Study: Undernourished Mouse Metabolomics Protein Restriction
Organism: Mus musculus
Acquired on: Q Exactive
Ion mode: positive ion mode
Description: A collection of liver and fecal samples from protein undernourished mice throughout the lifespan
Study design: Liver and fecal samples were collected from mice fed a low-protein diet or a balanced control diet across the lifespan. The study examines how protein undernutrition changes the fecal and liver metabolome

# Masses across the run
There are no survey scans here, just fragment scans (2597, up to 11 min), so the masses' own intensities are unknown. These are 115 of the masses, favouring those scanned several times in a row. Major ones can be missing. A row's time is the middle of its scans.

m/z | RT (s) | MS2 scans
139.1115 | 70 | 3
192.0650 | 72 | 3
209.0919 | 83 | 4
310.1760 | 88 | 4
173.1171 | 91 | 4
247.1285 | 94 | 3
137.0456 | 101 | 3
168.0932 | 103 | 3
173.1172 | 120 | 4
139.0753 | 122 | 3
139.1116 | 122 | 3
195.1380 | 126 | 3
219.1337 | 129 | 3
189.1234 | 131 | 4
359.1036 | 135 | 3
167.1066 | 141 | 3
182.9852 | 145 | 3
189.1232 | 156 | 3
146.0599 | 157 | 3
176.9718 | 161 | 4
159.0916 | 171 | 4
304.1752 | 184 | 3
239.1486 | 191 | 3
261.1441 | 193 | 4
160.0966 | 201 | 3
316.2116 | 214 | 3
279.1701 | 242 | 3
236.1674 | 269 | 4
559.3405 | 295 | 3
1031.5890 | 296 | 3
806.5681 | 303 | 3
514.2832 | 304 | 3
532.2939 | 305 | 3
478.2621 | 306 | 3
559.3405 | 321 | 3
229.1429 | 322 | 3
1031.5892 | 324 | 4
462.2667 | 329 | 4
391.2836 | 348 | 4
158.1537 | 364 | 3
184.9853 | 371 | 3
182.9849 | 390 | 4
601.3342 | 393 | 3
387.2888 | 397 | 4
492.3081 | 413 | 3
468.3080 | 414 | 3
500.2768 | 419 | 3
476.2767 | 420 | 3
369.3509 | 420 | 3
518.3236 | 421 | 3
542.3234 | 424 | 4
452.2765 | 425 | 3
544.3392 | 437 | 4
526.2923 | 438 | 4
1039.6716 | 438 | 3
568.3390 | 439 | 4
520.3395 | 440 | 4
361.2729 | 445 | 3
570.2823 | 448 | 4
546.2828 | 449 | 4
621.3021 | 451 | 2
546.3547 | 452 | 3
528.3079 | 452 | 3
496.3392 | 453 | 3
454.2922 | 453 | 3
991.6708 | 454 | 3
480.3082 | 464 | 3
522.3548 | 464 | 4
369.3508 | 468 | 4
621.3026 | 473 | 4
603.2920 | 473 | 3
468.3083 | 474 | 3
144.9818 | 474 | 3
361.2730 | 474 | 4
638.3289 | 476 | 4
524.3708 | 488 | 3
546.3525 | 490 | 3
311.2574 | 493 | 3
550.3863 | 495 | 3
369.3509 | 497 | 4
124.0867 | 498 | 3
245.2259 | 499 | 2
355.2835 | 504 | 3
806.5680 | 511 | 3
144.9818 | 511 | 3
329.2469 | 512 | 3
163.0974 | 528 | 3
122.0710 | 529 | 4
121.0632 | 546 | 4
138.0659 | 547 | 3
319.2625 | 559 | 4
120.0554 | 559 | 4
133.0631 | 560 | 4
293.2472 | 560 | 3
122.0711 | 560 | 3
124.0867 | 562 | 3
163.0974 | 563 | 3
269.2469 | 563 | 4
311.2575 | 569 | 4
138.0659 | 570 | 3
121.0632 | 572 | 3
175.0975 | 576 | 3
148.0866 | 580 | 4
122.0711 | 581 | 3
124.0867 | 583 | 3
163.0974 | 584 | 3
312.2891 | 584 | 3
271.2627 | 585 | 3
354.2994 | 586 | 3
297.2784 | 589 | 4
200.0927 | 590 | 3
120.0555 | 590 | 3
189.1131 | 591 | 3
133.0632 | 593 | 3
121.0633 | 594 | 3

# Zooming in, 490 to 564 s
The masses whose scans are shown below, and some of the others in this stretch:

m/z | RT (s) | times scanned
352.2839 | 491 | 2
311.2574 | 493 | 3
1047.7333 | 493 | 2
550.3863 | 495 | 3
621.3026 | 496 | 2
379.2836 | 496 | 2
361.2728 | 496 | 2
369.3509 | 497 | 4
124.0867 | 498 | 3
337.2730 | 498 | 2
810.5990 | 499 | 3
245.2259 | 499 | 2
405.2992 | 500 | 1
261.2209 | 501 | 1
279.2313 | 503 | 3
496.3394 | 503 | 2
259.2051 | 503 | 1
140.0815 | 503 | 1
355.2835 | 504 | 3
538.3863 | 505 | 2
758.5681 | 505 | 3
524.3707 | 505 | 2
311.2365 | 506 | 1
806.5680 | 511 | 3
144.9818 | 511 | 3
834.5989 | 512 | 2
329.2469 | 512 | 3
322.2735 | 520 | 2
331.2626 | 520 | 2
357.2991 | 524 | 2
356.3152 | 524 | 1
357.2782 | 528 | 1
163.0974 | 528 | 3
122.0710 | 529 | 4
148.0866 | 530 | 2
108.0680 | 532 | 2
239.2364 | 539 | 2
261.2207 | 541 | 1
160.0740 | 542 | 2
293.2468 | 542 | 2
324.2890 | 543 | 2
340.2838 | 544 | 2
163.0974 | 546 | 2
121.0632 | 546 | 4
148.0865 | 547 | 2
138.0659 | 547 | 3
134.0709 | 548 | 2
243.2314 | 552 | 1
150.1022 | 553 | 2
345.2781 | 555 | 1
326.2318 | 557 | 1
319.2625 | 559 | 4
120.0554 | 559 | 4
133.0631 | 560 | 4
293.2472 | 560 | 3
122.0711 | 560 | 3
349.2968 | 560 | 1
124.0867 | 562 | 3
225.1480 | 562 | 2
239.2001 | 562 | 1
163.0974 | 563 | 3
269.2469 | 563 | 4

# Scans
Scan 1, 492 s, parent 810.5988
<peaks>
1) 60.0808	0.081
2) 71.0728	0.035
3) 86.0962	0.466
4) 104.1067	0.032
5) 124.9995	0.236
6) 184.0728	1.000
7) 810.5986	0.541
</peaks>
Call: [M+H]+ of PC 38:4, C46H84NO8P (rule-based lipid annotation).
Peaks:
  60.0808 C3H10N+
  86.0962 C5H12N+
  124.9995 C2H6O4P+
  184.0728 C5H15NO4P+
  810.5986 precursor

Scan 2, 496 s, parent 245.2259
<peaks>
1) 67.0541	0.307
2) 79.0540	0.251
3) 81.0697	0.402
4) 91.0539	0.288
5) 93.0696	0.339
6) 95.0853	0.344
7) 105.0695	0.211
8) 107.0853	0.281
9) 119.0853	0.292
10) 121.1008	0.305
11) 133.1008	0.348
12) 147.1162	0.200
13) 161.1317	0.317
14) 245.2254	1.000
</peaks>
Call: The ion is C18H29+. (p = 1.00).
Peaks:
  67.0541 C5H7+
  79.0540 C6H7+
  81.0697 C6H9+
  91.0539 C7H7+
  93.0696 C7H9+
  95.0853 C7H11+
  105.0695 C8H9+
  107.0853 C8H11+
  119.0853 C9H11+
  121.1008 C9H13+
  133.1008 C10H13+
  147.1162 C11H15+ (C7H14 lost)
  161.1317 C12H17+ (C6H12 lost)
  245.2254 precursor

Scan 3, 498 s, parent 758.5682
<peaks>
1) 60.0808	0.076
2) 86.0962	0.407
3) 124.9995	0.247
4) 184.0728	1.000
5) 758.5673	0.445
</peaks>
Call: phosphatidylcholine; PC 34:2; C42H80NO8P; [M+H]+.
Peaks:
  60.0808 C3H10N+
  86.0962 C5H12N+
  124.9995 C2H6O4P+
  184.0728 C5H15NO4P+
  758.5673 precursor

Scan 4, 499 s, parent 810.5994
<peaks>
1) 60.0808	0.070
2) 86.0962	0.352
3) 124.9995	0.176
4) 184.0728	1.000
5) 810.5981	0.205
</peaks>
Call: Lipid: PC 38:4 (C46H84NO8P, [M+H]+).
Peaks:
  60.0808 C3H10N+
  86.0962 C5H12N+
  124.9995 C2H6O4P+
  184.0728 C5H15NO4P+
  810.5981 precursor

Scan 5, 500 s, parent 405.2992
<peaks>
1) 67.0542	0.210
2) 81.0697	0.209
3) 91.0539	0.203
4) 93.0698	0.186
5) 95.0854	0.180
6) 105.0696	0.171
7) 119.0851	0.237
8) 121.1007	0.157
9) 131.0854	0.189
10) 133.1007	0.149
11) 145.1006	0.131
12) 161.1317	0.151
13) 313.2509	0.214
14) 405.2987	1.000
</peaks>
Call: The ion is C25H41O4+. (p = 1.00). Likely class: Glycerolipids.
Peaks:
  67.0542 C5H7+
  81.0697 C6H9+
  91.0539 C7H7+
  93.0698 C7H9+
  95.0854 C7H11+
  105.0696 C8H9+
  119.0851 C9H11+
  121.1007 C9H13+
  131.0854 C10H11+
  133.1007 C10H13+
  145.1006 C11H13+
  161.1317 C12H17+
  313.2509 C22H33O+ (C3H8O3 lost)
  405.2987 precursor

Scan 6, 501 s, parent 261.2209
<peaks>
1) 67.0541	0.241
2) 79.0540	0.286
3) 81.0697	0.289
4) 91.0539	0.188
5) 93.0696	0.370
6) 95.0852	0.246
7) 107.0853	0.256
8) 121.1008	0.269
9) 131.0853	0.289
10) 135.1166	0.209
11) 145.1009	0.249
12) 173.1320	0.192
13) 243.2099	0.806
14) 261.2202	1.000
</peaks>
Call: The ion is C18H29O+. (p = 1.00). Likely class: Fatty Acyls.
Peaks:
  67.0541 C5H7+
  79.0540 C6H7+
  81.0697 C6H9+
  91.0539 C7H7+
  93.0696 C7H9+
  95.0852 C7H11+
  107.0853 C8H11+
  121.1008 C9H13+
  131.0853 C10H11+
  135.1166 C10H15+
  145.1009 C11H13+
  173.1320 C13H17+ (C5H12O lost)
  243.2099 C18H27+ (H2O lost)
  261.2202 precursor

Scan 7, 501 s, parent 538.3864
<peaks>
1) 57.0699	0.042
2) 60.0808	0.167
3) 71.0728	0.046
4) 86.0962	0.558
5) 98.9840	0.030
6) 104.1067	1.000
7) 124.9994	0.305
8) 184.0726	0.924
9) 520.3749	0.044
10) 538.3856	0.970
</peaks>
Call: [M+H]+ of LPC 19:0, C27H56NO7P (rule-based lipid annotation).
Peaks:
  57.0699 C4H9+
  60.0808 C3H10N+
  86.0962 C5H12N+
  104.1067 C5H14NO+
  124.9994 C2H6O4P+
  184.0726 C5H15NO4P+
  520.3749 C27H55NO6P+ (H2O lost)
  538.3856 precursor

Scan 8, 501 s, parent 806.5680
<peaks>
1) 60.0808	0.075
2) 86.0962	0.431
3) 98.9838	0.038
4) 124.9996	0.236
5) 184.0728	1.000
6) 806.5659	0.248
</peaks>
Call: phosphatidylcholine; PC 38:6; C46H80NO8P; [M+H]+.
Peaks:
  60.0808 C3H10N+
  86.0962 C5H12N+
  124.9996 C2H6O4P+
  184.0728 C5H15NO4P+
  806.5659 precursor

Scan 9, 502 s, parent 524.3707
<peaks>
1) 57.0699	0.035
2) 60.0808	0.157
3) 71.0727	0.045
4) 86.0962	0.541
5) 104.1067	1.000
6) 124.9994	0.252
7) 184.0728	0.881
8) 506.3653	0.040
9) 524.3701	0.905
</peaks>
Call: [M+H]+ of LPC 18:0, C26H54NO7P (rule-based lipid annotation).
Peaks:
  60.0808 C3H10N+
  86.0962 C5H12N+
  104.1067 C5H14NO+
  124.9994 C2H6O4P+
  184.0728 C5H15NO4P+
  524.3701 precursor

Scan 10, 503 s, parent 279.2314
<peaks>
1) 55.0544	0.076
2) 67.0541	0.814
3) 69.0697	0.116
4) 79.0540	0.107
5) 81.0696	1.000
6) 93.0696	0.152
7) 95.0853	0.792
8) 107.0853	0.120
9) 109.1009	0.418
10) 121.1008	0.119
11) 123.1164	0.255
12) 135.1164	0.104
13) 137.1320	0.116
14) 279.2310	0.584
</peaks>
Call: The ion is C18H31O2+. (p = 1.00). Likely class: Fatty Acyls.
Peaks:
  55.0544 C4H7+
  67.0541 C5H7+
  69.0697 C5H9+
  79.0540 C6H7+
  81.0696 C6H9+
  93.0696 C7H9+
  95.0853 C7H11+
  107.0853 C8H11+
  109.1009 C8H13+
  121.1008 C9H13+
  123.1164 C9H15+
  135.1164 C10H15+
  137.1320 C10H17+
  279.2310 precursor

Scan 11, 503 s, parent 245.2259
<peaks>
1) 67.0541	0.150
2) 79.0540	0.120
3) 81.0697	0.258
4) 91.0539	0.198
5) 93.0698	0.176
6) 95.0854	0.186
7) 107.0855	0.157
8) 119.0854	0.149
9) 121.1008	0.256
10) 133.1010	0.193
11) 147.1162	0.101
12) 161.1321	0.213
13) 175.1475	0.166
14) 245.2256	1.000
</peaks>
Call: The ion is C18H29+. (p = 1.00).
Peaks:
  67.0541 C5H7+
  79.0540 C6H7+
  81.0697 C6H9+
  91.0539 C7H7+
  93.0698 C7H9+
  95.0854 C7H11+
  107.0855 C8H11+
  119.0854 C9H11+
  121.1008 C9H13+
  133.1010 C10H13+
  147.1162 C11H15+ (C7H14 lost)
  161.1321 C12H17+ (C6H12 lost)
  175.1475 C13H19+ (C5H10 lost)
  245.2256 precursor

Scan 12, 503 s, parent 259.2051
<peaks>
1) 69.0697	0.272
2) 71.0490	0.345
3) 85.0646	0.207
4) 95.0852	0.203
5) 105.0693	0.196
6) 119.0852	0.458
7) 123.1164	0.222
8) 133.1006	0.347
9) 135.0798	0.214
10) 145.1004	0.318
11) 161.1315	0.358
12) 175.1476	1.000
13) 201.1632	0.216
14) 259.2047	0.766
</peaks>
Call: The ion is C18H27O+. (p = 1.00). Likely class: Prenol lipids.
Peaks:
  69.0697 C5H9+
  71.0490 C4H7O+
  85.0646 C5H9O+
  95.0852 C7H11+
  105.0693 C8H9+
  119.0852 C9H11+
  123.1164 C9H15+
  133.1006 C10H13+
  135.0798 C9H11O+
  145.1004 C11H13+
  161.1315 C12H17+ (C6H10O lost)
  175.1476 C13H19+ (C5H8O lost)
  201.1632 C15H21+ (C3H6O lost)
  259.2047 precursor

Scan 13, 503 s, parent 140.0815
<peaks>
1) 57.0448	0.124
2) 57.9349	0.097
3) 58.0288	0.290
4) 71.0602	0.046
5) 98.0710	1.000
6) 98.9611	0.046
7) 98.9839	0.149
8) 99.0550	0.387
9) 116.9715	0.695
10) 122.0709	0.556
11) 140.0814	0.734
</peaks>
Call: The ion is C6H10N3O+. (p = 1.00).
Peaks:
  57.0448 C2H5N2+ (C4H5NO lost)
  58.0288 C2H4NO+ (C4H6N2 lost)
  71.0602 C3H7N2+ (C3H3NO lost)
  98.0710 C4H8N3+ (C2H2O lost)
  99.0550 C4H7N2O+ (C2H3N lost)
  122.0709 C6H8N3+ (H2O lost)
  140.0814 precursor

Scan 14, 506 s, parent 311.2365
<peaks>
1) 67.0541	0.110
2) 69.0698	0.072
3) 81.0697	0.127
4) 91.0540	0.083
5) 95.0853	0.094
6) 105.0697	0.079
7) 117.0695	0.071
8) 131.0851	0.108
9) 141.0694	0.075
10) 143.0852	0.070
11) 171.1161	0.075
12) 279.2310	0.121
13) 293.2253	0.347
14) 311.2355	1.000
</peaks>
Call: The ion is C22H31O+. (p = 1.00).
Peaks:
  67.0541 C5H7+
  69.0698 C5H9+
  81.0697 C6H9+
  91.0540 C7H7+
  95.0853 C7H11+
  105.0697 C8H9+
  117.0695 C9H9+
  131.0851 C10H11+
  141.0694 C11H9+
  143.0852 C11H11+
  171.1161 C13H15+
  293.2253 C22H29+ (H2O lost)
  311.2355 precursor

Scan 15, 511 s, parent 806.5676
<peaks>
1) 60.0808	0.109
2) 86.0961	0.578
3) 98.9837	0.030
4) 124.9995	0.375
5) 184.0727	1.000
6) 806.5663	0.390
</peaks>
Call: Lipid PC 38:6 (C46H80NO8P, [M+H]+); chains and positions are not fixed. (p = 0.99).
Peaks:
  60.0808 C3H10N+
  86.0961 C5H12N+
  124.9995 C2H6O4P+
  184.0727 C5H15NO4P+
  806.5663 precursor

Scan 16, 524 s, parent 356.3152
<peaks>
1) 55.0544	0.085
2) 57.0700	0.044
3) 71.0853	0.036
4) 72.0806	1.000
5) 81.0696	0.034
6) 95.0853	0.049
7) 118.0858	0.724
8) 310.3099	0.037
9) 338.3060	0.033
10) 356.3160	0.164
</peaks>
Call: Likely formula C21H41NO3 ([M+H]+, ion C21H42NO3+). (p = 0.99). Likely class: Carboxylic acids and derivatives.
Peaks:
  55.0544 C4H7+
  57.0700 C4H9+
  72.0806 C4H10N+
  95.0853 C7H11+
  118.0858 C5H12NO2+
  356.3160 precursor

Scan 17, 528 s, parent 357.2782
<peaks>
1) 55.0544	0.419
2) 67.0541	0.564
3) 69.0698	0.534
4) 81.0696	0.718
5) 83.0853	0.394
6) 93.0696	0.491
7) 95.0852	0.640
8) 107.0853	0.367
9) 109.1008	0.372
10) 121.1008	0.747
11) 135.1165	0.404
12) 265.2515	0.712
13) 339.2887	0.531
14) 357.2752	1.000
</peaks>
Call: Fragments with one fitting formula: 135.1165 C10H15+, 121.1008 C9H13+, 109.1008 C8H13+, 107.0853 C8H11+, 95.0852 C7H11+, 93.0696 C7H9+, 83.0853 C6H11+, 81.0696 C6H9+, 69.0698 C5H9+, 67.0541 C5H7+, 55.0544 C4H7+. Formula: undetermined. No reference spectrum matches.

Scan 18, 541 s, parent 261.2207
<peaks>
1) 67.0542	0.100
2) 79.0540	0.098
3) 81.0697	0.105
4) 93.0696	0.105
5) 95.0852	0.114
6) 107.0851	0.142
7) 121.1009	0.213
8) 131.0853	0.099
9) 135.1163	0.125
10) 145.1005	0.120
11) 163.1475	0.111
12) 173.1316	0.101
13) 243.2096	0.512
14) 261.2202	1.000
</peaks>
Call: Tentatively the lipid FA 18:3 (C18H30O2, [M+H-H2O]+). (p = 0.53).
Peaks:
  67.0542 C5H7+
  79.0540 C6H7+
  81.0697 C6H9+
  93.0696 C7H9+
  95.0852 C7H11+
  107.0851 C8H11+
  121.1009 C9H13+
  131.0853 C10H11+
  135.1163 C10H15+
  145.1005 C11H13+
  163.1475 C12H19+ (C6H10O lost)
  173.1316 C13H17+ (C5H12O lost)
  243.2096 C18H27+ (H2O lost)
  261.2202 precursor

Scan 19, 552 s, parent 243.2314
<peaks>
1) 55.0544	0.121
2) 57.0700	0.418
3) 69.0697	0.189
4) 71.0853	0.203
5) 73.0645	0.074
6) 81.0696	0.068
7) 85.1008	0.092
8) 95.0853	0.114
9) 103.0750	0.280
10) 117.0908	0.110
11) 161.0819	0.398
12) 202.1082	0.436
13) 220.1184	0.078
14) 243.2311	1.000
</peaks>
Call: Likely formula C15H30O2 ([M+H]+, ion C15H31O2+). (p = 0.98). Likely class: Fatty Acyls.
Peaks:
  55.0544 C4H7+
  57.0700 C4H9+
  69.0697 C5H9+
  71.0853 C5H11+
  73.0645 C4H9O+
  81.0696 C6H9+
  85.1008 C6H13+
  95.0853 C7H11+
  103.0750 C5H11O2+
  117.0908 C6H13O2+
  243.2311 precursor

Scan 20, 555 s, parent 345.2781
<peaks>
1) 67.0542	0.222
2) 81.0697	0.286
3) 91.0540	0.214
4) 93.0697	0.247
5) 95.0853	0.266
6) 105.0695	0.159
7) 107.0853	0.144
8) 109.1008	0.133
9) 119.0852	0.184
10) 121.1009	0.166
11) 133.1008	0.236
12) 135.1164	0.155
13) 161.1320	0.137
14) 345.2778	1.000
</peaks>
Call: Tentatively the lipid FA 22:4;O methyl ester (C23H38O3, [M+H-H2O]+). (p = 0.58).
Peaks:
  67.0542 C5H7+
  81.0697 C6H9+
  91.0540 C7H7+
  93.0697 C7H9+
  95.0853 C7H11+
  105.0695 C8H9+
  107.0853 C8H11+
  109.1008 C8H13+
  119.0852 C9H11+
  121.1009 C9H13+
  133.1008 C10H13+
  135.1164 C10H15+
  161.1320 C12H17+
  345.2778 precursor

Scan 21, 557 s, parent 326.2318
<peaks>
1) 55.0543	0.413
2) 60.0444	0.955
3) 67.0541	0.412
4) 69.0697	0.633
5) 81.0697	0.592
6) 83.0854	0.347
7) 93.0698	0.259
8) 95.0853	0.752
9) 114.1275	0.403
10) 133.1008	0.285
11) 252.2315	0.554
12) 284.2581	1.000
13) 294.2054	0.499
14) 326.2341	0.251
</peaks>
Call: Best ion formula, uncertain: C18H32NO4+. (p = 0.80).
Peaks:
  55.0543 C4H7+
  60.0444 C2H6NO+
  67.0541 C5H7+
  69.0697 C5H9+
  81.0697 C6H9+
  83.0854 C6H11+
  93.0698 C7H9+
  95.0853 C7H11+
  114.1275 C7H16N+
  133.1008 C10H13+
  252.2315 C16H30NO+ (C2H2O3 lost)
  294.2054 C17H28NO3+ (CH4O lost)
  326.2341 precursor

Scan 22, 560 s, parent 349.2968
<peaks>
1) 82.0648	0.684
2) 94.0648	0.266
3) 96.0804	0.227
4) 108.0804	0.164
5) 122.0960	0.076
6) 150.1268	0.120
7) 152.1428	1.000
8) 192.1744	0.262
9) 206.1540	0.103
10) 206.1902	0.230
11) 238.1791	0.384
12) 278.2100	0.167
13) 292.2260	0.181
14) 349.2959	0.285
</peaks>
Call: Fragments with one fitting formula: 152.1428 C10H18N+, 150.1268 C10H16N+, 122.0960 C8H12N+, 108.0804 C7H10N+, 96.0804 C6H10N+, 94.0648 C6H8N+, 82.0648 C5H8N+. Formula: undetermined. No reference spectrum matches.

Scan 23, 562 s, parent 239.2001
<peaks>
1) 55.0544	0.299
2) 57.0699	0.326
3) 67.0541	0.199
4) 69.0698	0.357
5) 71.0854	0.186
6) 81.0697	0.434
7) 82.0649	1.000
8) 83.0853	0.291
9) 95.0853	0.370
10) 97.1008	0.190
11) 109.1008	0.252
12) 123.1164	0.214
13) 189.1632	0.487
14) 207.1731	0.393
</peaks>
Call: The ion is C15H27O2+. (p = 1.00).
Peaks:
  55.0544 C4H7+
  57.0699 C4H9+
  67.0541 C5H7+
  69.0698 C5H9+
  71.0854 C5H11+
  81.0697 C6H9+
  83.0853 C6H11+
  95.0853 C7H11+
  97.1008 C7H13+
  109.1008 C8H13+
  123.1164 C9H15+
  189.1632 C14H21+
  207.1731 C14H23O+ (CH4O lost)

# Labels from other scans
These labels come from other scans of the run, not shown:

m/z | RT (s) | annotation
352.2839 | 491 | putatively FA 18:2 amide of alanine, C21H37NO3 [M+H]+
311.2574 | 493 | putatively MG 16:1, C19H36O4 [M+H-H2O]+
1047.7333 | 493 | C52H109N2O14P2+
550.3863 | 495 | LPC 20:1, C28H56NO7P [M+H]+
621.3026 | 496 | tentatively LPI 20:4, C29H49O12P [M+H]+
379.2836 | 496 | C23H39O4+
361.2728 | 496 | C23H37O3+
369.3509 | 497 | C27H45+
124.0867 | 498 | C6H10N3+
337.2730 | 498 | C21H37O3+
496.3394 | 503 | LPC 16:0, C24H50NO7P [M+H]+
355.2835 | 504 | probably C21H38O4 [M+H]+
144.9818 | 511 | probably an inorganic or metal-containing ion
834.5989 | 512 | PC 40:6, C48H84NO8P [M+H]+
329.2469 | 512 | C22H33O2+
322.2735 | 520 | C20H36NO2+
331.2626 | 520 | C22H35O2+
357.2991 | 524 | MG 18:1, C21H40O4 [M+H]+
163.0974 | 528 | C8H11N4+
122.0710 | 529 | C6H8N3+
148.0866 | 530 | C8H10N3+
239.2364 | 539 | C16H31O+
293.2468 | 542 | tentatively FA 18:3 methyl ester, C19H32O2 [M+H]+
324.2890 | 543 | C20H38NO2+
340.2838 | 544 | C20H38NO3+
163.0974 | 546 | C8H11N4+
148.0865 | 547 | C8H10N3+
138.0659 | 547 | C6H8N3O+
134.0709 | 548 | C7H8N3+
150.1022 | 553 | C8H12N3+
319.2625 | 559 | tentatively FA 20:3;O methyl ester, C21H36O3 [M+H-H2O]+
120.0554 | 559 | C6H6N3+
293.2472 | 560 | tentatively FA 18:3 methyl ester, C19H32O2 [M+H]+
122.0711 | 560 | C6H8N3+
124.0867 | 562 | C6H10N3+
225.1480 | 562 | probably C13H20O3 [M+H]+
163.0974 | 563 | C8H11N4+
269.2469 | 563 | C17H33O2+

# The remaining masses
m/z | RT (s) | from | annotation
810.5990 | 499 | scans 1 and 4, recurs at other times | PC 38:4, C46H84NO8P [M+H]+ (perhaps background, or a peak's tail)
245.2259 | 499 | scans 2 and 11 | C18H29+
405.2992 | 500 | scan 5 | C25H41O4+
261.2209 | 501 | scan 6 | C18H29O+
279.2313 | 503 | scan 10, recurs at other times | C18H31O2+ (perhaps background, or a peak's tail)
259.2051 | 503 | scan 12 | C18H27O+
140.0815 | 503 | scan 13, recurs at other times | C6H10N3O+ (perhaps background, or a peak's tail)
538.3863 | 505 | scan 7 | LPC 19:0, C27H56NO7P [M+H]+
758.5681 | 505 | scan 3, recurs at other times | PC 34:2, C42H80NO8P [M+H]+ (perhaps background, or a peak's tail)
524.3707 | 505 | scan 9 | LPC 18:0, C26H54NO7P [M+H]+
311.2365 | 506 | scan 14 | C22H31O+
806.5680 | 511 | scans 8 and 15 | PC 38:6, C46H80NO8P [M+H]+
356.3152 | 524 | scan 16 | probably C21H41NO3 [M+H]+
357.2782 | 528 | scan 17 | not assigned
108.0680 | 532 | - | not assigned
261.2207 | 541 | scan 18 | tentatively FA 18:3, C18H30O2 [M+H-H2O]+
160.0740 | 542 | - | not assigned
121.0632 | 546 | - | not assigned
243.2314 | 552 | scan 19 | probably C15H30O2 [M+H]+
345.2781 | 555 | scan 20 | tentatively FA 22:4;O methyl ester, C23H38O3 [M+H-H2O]+
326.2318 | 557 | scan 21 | tentatively C18H32NO4+
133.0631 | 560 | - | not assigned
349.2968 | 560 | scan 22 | not assigned
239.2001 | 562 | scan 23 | C15H27O2+